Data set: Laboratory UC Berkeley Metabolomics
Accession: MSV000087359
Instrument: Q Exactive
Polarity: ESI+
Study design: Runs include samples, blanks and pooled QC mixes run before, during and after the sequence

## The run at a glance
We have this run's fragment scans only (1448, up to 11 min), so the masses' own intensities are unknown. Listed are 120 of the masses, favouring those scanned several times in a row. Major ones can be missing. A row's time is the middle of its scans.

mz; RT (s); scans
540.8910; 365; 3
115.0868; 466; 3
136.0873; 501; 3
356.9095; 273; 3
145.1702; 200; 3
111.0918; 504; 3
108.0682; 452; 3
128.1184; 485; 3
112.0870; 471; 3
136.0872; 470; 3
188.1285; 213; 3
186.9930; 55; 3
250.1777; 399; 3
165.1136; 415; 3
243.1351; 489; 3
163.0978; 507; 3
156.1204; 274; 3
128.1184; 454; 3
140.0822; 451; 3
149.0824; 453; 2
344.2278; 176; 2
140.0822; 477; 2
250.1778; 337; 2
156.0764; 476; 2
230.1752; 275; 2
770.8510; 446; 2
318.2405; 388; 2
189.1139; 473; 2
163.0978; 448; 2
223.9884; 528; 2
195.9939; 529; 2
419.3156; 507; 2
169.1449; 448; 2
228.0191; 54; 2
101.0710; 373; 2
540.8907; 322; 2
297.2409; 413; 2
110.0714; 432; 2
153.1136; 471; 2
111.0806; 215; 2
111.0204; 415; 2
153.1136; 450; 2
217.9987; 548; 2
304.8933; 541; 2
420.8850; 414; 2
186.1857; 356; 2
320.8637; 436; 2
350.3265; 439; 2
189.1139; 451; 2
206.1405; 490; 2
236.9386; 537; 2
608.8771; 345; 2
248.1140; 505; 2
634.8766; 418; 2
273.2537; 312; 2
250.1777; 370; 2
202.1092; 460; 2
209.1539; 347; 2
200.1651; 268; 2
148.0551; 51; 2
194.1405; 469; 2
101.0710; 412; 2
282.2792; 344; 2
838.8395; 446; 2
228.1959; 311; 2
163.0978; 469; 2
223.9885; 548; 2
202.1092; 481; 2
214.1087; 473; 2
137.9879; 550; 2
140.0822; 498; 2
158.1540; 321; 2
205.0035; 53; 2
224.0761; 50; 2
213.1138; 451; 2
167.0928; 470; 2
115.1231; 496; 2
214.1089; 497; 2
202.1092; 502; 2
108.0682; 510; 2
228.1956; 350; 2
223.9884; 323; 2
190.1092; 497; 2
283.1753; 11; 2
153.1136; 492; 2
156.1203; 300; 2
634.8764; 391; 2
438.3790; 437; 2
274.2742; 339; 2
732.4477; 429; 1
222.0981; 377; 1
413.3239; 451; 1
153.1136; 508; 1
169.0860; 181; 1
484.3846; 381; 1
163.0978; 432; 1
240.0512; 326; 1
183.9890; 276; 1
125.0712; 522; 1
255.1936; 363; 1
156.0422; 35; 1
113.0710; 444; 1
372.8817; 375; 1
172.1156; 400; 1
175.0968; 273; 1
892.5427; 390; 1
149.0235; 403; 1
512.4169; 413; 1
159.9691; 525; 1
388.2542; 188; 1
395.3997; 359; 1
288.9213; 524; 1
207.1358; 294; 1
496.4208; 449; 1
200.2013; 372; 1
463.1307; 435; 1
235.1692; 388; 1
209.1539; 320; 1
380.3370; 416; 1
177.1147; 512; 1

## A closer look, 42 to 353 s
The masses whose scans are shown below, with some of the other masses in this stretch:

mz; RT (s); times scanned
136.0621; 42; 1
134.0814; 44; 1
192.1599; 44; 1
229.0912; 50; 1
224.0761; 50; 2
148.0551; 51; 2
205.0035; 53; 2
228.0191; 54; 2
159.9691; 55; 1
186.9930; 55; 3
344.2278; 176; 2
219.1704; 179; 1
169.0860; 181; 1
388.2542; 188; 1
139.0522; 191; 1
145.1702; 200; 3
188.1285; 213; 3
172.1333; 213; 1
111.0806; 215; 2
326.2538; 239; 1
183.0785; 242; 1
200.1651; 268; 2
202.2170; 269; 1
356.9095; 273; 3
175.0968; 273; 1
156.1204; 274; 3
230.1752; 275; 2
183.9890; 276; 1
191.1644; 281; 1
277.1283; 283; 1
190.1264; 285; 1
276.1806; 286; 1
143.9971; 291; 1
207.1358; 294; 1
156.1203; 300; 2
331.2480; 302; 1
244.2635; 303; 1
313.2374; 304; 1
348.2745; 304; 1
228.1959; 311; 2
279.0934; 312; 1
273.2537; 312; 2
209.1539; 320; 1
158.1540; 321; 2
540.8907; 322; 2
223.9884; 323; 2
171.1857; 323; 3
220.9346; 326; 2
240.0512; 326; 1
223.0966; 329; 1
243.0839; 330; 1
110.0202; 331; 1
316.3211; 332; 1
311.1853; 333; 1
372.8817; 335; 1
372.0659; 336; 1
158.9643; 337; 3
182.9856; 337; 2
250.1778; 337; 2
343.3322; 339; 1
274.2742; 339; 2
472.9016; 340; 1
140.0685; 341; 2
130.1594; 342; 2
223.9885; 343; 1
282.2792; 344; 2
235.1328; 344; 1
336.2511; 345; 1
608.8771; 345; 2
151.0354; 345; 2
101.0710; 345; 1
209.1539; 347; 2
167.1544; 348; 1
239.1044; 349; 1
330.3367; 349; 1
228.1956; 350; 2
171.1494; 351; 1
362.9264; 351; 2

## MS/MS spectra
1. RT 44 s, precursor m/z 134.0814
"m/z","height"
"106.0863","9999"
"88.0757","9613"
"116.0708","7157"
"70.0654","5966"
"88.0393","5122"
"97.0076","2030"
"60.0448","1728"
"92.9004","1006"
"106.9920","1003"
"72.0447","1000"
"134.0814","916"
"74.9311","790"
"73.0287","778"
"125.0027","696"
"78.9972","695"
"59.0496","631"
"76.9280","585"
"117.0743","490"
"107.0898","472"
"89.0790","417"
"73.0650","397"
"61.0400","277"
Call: Ion C5H12NO3+, likely [M+H]+ of C5H11NO3; structure open.
Candidates for C5H11NO3 [M+H]+, with the chance of each: N,N-Bis(2-hydroxyethyl)formamide, O=CN(CCO)CCO (0.10); other (0.90)

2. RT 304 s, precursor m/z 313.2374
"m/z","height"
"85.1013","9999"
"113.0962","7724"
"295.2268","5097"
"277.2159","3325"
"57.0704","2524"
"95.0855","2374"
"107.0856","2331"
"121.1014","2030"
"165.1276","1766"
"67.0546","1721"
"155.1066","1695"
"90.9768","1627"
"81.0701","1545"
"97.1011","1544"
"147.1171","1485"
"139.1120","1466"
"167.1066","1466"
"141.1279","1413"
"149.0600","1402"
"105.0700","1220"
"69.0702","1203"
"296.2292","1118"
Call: Assigned product ions: 295.2268 C18H31O3+, 277.2159 C18H29O2+, 113.0962 C7H13O+, 85.1013 C6H13+. The ion is C18H33O4+.
Candidates for C18H32O4 [M+H]+, with the chance of each: 10,12-dioxooctadecanoic acid, CCCCCCC(=O)CC(=O)CCCCCCCCC(=O)O (0.13); other (0.87)

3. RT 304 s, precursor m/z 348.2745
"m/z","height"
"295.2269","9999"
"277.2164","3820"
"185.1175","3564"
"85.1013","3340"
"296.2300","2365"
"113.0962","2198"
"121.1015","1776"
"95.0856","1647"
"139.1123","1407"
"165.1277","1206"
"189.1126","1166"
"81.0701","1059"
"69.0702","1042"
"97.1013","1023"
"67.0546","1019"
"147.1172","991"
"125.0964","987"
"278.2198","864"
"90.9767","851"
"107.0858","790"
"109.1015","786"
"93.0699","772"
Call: Assigned ions: 295.2269 C18H31O3+, 277.2164 C18H29O2+. A weak lead: FA 18:1;O3, C18H34O5, [M+NH4]+.

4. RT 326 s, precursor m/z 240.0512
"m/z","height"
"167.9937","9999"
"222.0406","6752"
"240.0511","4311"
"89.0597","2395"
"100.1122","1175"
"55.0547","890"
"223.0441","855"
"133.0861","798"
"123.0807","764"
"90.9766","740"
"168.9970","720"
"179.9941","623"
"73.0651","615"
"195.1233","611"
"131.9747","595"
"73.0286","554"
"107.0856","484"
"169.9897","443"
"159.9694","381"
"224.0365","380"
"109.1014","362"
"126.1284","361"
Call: Ion C11H14NOS2+, likely [M+H]+ of C11H13NOS2; structure open. Class: Benzothiazoles.
Candidates for C11H13NOS2 [M+H]+, with the chance of each: 3-(1,3-benzothiazol-2-ylsulfanyl)butan-2-ol, CC(O)C(C)Sc1nc2ccccc2s1 (0.23); 1-(1,3-benzothiazol-2-ylsulfanyl)butan-2-ol, CCC(O)CSc1nc2ccccc2s1 (0.16); 4-(1,3-benzothiazol-2-ylsulfanyl)butan-2-ol, CC(O)CCSc1nc2ccccc2s1 (0.05); other (0.56)

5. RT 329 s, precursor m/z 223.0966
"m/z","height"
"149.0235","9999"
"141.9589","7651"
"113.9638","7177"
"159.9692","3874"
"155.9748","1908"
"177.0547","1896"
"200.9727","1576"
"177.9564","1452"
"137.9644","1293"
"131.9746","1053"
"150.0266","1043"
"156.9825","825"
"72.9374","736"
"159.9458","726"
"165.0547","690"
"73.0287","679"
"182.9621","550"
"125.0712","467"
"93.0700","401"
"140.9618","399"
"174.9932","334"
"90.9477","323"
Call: Mass differences fit C2H6O to 177.0547. Peaks explained: 177.0547 C10H9O3+, 165.0547 C9H9O3+, 149.0235 C8H5O3+, 93.0700 C7H9+, 73.0287 C3H5O2+. C12H14O4, seen as [M+H]+; assigned to Diethyl phthalate, CCOC(=O)c1ccccc1C(=O)OCC. Much of the strong signal is not assigned to this ion.

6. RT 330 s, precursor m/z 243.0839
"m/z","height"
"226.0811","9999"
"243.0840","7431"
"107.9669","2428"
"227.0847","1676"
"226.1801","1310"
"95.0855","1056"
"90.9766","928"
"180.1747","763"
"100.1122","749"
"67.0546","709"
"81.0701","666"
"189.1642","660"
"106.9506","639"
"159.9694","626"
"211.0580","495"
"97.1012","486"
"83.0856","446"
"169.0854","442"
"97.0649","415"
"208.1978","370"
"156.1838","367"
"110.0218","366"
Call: Small ions: 81.0701 C6H9+, 67.0546 C5H7+. Formula candidates: C15H15OS+ 0.72. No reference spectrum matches.

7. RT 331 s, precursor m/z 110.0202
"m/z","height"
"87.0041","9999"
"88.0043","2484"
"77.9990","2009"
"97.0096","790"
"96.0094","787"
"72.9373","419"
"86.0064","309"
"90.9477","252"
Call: Reads as inorganic or metal-containing ion. This scan alone may not settle the call.

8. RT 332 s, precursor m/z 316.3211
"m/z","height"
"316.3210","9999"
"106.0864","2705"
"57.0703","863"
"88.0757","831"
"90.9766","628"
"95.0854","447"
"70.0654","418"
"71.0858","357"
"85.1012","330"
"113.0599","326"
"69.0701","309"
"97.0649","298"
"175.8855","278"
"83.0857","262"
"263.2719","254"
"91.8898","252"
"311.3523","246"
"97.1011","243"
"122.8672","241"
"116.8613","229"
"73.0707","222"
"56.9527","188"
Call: The ion is C19H42NO2+.

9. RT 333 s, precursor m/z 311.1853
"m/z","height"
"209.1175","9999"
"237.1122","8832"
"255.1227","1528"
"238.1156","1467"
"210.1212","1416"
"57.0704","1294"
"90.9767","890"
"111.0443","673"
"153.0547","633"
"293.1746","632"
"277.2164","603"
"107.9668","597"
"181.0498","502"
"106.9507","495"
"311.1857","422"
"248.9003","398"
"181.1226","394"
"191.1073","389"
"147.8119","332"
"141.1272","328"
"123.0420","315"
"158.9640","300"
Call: Mass differences fit C4H8 to 255.1227. Ion C17H27O5+, likely [M+H]+ of C17H26O5; structure open.

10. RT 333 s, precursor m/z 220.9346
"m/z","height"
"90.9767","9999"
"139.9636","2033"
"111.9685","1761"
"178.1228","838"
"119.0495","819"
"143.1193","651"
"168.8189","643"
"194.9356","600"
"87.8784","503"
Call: Reads as inorganic or metal-containing ion.

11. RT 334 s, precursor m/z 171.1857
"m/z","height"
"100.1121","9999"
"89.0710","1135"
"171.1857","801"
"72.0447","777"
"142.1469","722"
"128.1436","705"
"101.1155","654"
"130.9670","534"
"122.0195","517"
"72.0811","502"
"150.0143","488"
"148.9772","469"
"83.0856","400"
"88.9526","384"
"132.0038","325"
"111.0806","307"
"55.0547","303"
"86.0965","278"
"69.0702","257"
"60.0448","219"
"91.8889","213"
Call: Ion C10H23N2+, likely [M+H]+ of C10H22N2; structure open.

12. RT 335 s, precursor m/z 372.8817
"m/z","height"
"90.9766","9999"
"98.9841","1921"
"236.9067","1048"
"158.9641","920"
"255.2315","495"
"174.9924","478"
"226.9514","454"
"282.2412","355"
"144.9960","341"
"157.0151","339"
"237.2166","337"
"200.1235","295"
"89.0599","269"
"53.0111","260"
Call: Reads as inorganic or metal-containing ion.

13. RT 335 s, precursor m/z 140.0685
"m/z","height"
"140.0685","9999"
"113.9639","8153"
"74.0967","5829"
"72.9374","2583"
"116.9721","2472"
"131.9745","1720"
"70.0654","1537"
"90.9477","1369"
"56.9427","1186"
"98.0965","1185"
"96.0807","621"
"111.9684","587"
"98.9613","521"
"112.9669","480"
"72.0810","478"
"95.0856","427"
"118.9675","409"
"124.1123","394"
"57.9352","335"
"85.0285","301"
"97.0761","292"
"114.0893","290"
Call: Small ions: 72.0810 C4H10N+, 70.0654 C4H8N+. Often a marker: 70.0654 (proline immonium); isomers are possible. Formula: undetermined. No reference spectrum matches.

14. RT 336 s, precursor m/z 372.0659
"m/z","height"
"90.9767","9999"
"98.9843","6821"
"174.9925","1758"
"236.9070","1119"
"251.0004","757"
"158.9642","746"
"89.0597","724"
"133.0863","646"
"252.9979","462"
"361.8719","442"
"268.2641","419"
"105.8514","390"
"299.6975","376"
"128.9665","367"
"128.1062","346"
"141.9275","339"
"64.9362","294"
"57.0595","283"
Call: Reads as inorganic or metal-containing ion.

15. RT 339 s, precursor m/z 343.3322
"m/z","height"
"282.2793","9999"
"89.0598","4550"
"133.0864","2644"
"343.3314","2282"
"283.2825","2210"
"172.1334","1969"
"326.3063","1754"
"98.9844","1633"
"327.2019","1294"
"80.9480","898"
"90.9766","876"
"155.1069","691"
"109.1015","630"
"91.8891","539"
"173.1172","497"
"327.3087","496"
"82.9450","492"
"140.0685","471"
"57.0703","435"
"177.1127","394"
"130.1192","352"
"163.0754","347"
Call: Mass differences fit NH3 to 326.3063. Fragment formulas: 326.3063 C20H40NO2+, 282.2793 C18H36NO+, 172.1334 C9H18NO2+, 155.1069 C9H15O2+, 109.1015 C8H13+, 57.0703 C4H9+. Ion C20H43N2O2+, likely [M+H]+ of C20H42N2O2; structure open.

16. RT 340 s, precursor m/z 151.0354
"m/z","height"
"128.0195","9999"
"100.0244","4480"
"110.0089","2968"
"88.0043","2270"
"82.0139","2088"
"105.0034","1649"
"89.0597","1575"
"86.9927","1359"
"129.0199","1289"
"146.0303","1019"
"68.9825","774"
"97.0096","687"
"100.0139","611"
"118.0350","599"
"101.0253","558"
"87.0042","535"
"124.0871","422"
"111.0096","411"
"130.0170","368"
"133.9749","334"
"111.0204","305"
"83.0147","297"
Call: Probably not a sample metabolite as such: magnesium adduct ion, MgC5H7N2O2+.

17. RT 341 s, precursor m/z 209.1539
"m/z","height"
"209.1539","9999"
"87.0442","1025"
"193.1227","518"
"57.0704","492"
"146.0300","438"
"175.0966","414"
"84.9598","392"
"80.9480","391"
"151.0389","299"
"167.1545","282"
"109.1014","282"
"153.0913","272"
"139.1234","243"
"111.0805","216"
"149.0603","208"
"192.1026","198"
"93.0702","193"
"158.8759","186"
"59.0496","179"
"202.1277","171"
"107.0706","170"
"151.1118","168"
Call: Mass differences fit C4H8 to 153.0913. The ion is C13H21O2+. This scan alone may not settle the call.

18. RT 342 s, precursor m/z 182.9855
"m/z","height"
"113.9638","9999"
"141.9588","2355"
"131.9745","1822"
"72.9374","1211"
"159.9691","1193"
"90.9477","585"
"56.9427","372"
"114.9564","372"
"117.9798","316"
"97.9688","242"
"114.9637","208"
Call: Reads as inorganic or metal-containing ion.

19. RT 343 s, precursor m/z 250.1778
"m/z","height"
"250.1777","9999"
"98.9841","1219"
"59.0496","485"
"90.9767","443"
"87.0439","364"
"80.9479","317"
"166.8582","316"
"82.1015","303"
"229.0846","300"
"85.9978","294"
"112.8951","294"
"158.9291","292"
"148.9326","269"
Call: The ion is C13H25NNaO2+. This ion alone may not settle the call.

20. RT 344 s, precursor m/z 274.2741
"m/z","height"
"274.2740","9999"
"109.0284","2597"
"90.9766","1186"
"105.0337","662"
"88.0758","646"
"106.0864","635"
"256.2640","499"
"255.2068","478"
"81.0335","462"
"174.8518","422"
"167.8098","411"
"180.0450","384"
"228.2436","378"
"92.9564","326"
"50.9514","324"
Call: Mass differences fit H2O to 256.2640. The ion is C16H36NO2+.

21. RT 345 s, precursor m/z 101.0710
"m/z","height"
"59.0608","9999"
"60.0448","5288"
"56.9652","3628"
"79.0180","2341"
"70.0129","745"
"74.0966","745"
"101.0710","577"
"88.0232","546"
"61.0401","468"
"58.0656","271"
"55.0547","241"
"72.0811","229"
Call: Mass differences fit C2H2O to 59.0608. Peaks explained: 60.0448 C2H6NO+, 59.0608 C2H7N2+. Ion formula probably C4H9N2O+.

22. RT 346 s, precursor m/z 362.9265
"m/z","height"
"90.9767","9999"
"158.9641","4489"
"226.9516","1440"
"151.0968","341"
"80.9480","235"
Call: Reads as salt cluster ion.

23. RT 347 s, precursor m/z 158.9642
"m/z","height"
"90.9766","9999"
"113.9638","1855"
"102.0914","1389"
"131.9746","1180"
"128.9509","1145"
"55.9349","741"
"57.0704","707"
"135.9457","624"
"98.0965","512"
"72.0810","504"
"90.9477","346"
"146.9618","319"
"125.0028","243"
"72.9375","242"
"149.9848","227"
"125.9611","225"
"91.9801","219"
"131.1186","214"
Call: Reads as salt cluster ion. This scan alone may not settle the call.

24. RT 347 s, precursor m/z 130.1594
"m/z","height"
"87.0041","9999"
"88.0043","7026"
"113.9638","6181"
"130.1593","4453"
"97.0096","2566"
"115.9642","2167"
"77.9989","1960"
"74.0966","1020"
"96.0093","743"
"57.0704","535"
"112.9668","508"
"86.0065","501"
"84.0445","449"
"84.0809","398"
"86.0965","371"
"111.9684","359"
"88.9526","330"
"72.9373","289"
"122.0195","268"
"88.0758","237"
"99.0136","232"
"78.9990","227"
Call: Mass differences fit C4H8 to 74.0966. Ion formula probably C8H20N+. Possibly formed in the source. Much of the strong signal is not assigned to this ion.

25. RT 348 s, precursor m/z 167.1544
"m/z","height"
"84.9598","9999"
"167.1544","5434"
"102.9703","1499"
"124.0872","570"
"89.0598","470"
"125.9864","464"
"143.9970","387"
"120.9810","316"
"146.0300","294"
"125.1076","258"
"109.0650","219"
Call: Ion formula probably C10H19N2+. The call may need more than this one scan. Much of the strong signal is not assigned to this ion.

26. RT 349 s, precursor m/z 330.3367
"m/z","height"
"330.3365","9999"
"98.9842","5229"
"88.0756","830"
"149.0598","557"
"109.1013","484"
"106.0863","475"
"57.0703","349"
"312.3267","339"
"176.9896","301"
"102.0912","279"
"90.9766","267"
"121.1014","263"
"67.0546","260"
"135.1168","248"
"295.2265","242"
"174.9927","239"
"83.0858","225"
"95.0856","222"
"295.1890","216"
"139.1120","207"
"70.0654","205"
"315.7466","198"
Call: Ion C20H44NO2+, likely [M+NH4]+ of C20H40O2; structure open.

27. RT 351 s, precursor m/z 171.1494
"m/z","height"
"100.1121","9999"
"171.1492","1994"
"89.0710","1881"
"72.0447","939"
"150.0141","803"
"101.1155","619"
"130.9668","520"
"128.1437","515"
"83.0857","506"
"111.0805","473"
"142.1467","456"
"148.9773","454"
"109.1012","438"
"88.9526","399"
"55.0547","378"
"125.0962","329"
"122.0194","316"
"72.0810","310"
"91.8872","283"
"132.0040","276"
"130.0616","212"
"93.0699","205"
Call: Assigned product ions: 100.1121 C6H14N+, 89.0710 C3H9N2O+, 72.0447 C3H6NO+. Ion C9H19N2O+, likely [M+H]+ of C9H18N2O; structure open.

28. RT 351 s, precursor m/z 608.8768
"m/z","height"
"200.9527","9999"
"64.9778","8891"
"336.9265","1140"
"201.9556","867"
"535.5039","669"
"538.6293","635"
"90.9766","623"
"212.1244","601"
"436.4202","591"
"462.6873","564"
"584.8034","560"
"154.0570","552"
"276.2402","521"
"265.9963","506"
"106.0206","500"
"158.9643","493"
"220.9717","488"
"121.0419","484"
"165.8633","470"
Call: Reads as inorganic or metal-containing ion.

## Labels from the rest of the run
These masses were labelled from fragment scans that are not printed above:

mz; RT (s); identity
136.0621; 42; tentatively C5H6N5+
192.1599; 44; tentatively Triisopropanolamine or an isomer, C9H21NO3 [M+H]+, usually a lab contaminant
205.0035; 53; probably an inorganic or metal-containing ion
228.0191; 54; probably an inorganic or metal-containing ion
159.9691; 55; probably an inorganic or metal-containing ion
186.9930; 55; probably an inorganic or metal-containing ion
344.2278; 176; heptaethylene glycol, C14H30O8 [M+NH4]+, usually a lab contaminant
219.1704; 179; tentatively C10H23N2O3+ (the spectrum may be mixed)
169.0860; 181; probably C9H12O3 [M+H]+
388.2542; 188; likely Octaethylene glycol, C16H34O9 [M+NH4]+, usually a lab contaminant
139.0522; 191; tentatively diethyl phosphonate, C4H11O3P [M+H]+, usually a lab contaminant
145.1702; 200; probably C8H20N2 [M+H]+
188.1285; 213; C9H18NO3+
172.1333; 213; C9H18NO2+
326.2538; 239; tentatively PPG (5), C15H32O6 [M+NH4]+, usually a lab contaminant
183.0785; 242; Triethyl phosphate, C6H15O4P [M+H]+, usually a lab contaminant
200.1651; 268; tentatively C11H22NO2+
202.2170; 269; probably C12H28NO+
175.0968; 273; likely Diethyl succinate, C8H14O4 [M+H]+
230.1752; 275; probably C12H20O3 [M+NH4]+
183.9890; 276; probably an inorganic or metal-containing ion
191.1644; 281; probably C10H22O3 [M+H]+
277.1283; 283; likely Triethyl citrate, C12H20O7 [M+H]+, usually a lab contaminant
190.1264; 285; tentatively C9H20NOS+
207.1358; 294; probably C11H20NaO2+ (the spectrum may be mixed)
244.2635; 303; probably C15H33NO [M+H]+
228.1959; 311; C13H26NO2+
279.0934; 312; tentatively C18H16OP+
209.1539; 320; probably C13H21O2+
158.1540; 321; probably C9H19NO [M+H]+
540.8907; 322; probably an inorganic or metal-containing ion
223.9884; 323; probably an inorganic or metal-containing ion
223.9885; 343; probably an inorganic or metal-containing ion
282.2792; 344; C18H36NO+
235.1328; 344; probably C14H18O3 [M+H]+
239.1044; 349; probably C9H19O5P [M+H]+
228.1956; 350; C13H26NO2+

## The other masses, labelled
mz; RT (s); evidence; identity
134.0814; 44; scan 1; probably C5H11NO3 [M+H]+
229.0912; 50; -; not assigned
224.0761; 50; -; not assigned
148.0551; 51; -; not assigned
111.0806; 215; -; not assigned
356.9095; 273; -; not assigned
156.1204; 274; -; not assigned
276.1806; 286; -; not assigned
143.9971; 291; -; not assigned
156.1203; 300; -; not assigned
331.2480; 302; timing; probably [M+H]+ of the molecule that gives 348.2745 (tentatively FA 18:1;O3)
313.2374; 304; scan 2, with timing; probably [M+H-H2O]+ of the molecule that gives 348.2745 (tentatively FA 18:1;O3)
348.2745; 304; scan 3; tentatively FA 18:1;O3, C18H34O5 [M+NH4]+
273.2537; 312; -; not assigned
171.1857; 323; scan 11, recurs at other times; probably C10H22N2 [M+H]+ (perhaps background, or a peak's tail)
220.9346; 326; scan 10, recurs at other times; probably an inorganic or metal-containing ion (perhaps background, or a peak's tail)
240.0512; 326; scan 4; probably C11H13NOS2 [M+H]+
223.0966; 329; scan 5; likely Diethyl phthalate, C12H14O4 [M+H]+ (the spectrum may be mixed), usually a lab contaminant
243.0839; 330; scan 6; not assigned
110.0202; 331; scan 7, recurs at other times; probably an inorganic or metal-containing ion (perhaps background, or a peak's tail)
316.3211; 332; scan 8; C19H42NO2+
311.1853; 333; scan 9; probably C17H26O5 [M+H]+
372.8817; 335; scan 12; probably an inorganic or metal-containing ion
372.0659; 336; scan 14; probably an inorganic or metal-containing ion
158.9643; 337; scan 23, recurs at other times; probably a salt cluster ion (perhaps background, or a peak's tail)
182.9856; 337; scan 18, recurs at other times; probably an inorganic or metal-containing ion (perhaps background, or a peak's tail)
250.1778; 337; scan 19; probably C13H25NNaO2+
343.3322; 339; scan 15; probably C20H42N2O2 [M+H]+
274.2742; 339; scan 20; probably C16H36NO2+
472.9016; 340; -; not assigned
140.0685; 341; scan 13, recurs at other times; not assigned (perhaps background, or a peak's tail)
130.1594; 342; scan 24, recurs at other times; tentatively C8H20N+ (the spectrum may be mixed) (perhaps background, or a peak's tail)
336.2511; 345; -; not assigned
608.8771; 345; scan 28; probably an inorganic or metal-containing ion
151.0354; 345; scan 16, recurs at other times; probably a magnesium adduct ion (perhaps background, or a peak's tail)
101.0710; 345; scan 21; tentatively C4H9N2O+
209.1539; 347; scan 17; probably C13H21O2+
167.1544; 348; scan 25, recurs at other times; tentatively C10H19N2+ (the spectrum may be mixed) (perhaps background, or a peak's tail)
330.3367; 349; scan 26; probably C20H40O2 [M+NH4]+
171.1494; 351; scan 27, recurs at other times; probably C9H18N2O [M+H]+ (perhaps background, or a peak's tail)
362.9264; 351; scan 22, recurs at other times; probably a salt cluster ion (perhaps background, or a peak's tail)

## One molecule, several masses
- At 304 s, 3 masses probably come from one molecule, tentatively FA 18:1;O3 (C18H34O5): 348.2745 [M+NH4]+, 331.2480 [M+H]+ and 313.2374 [M+H-H2O]+.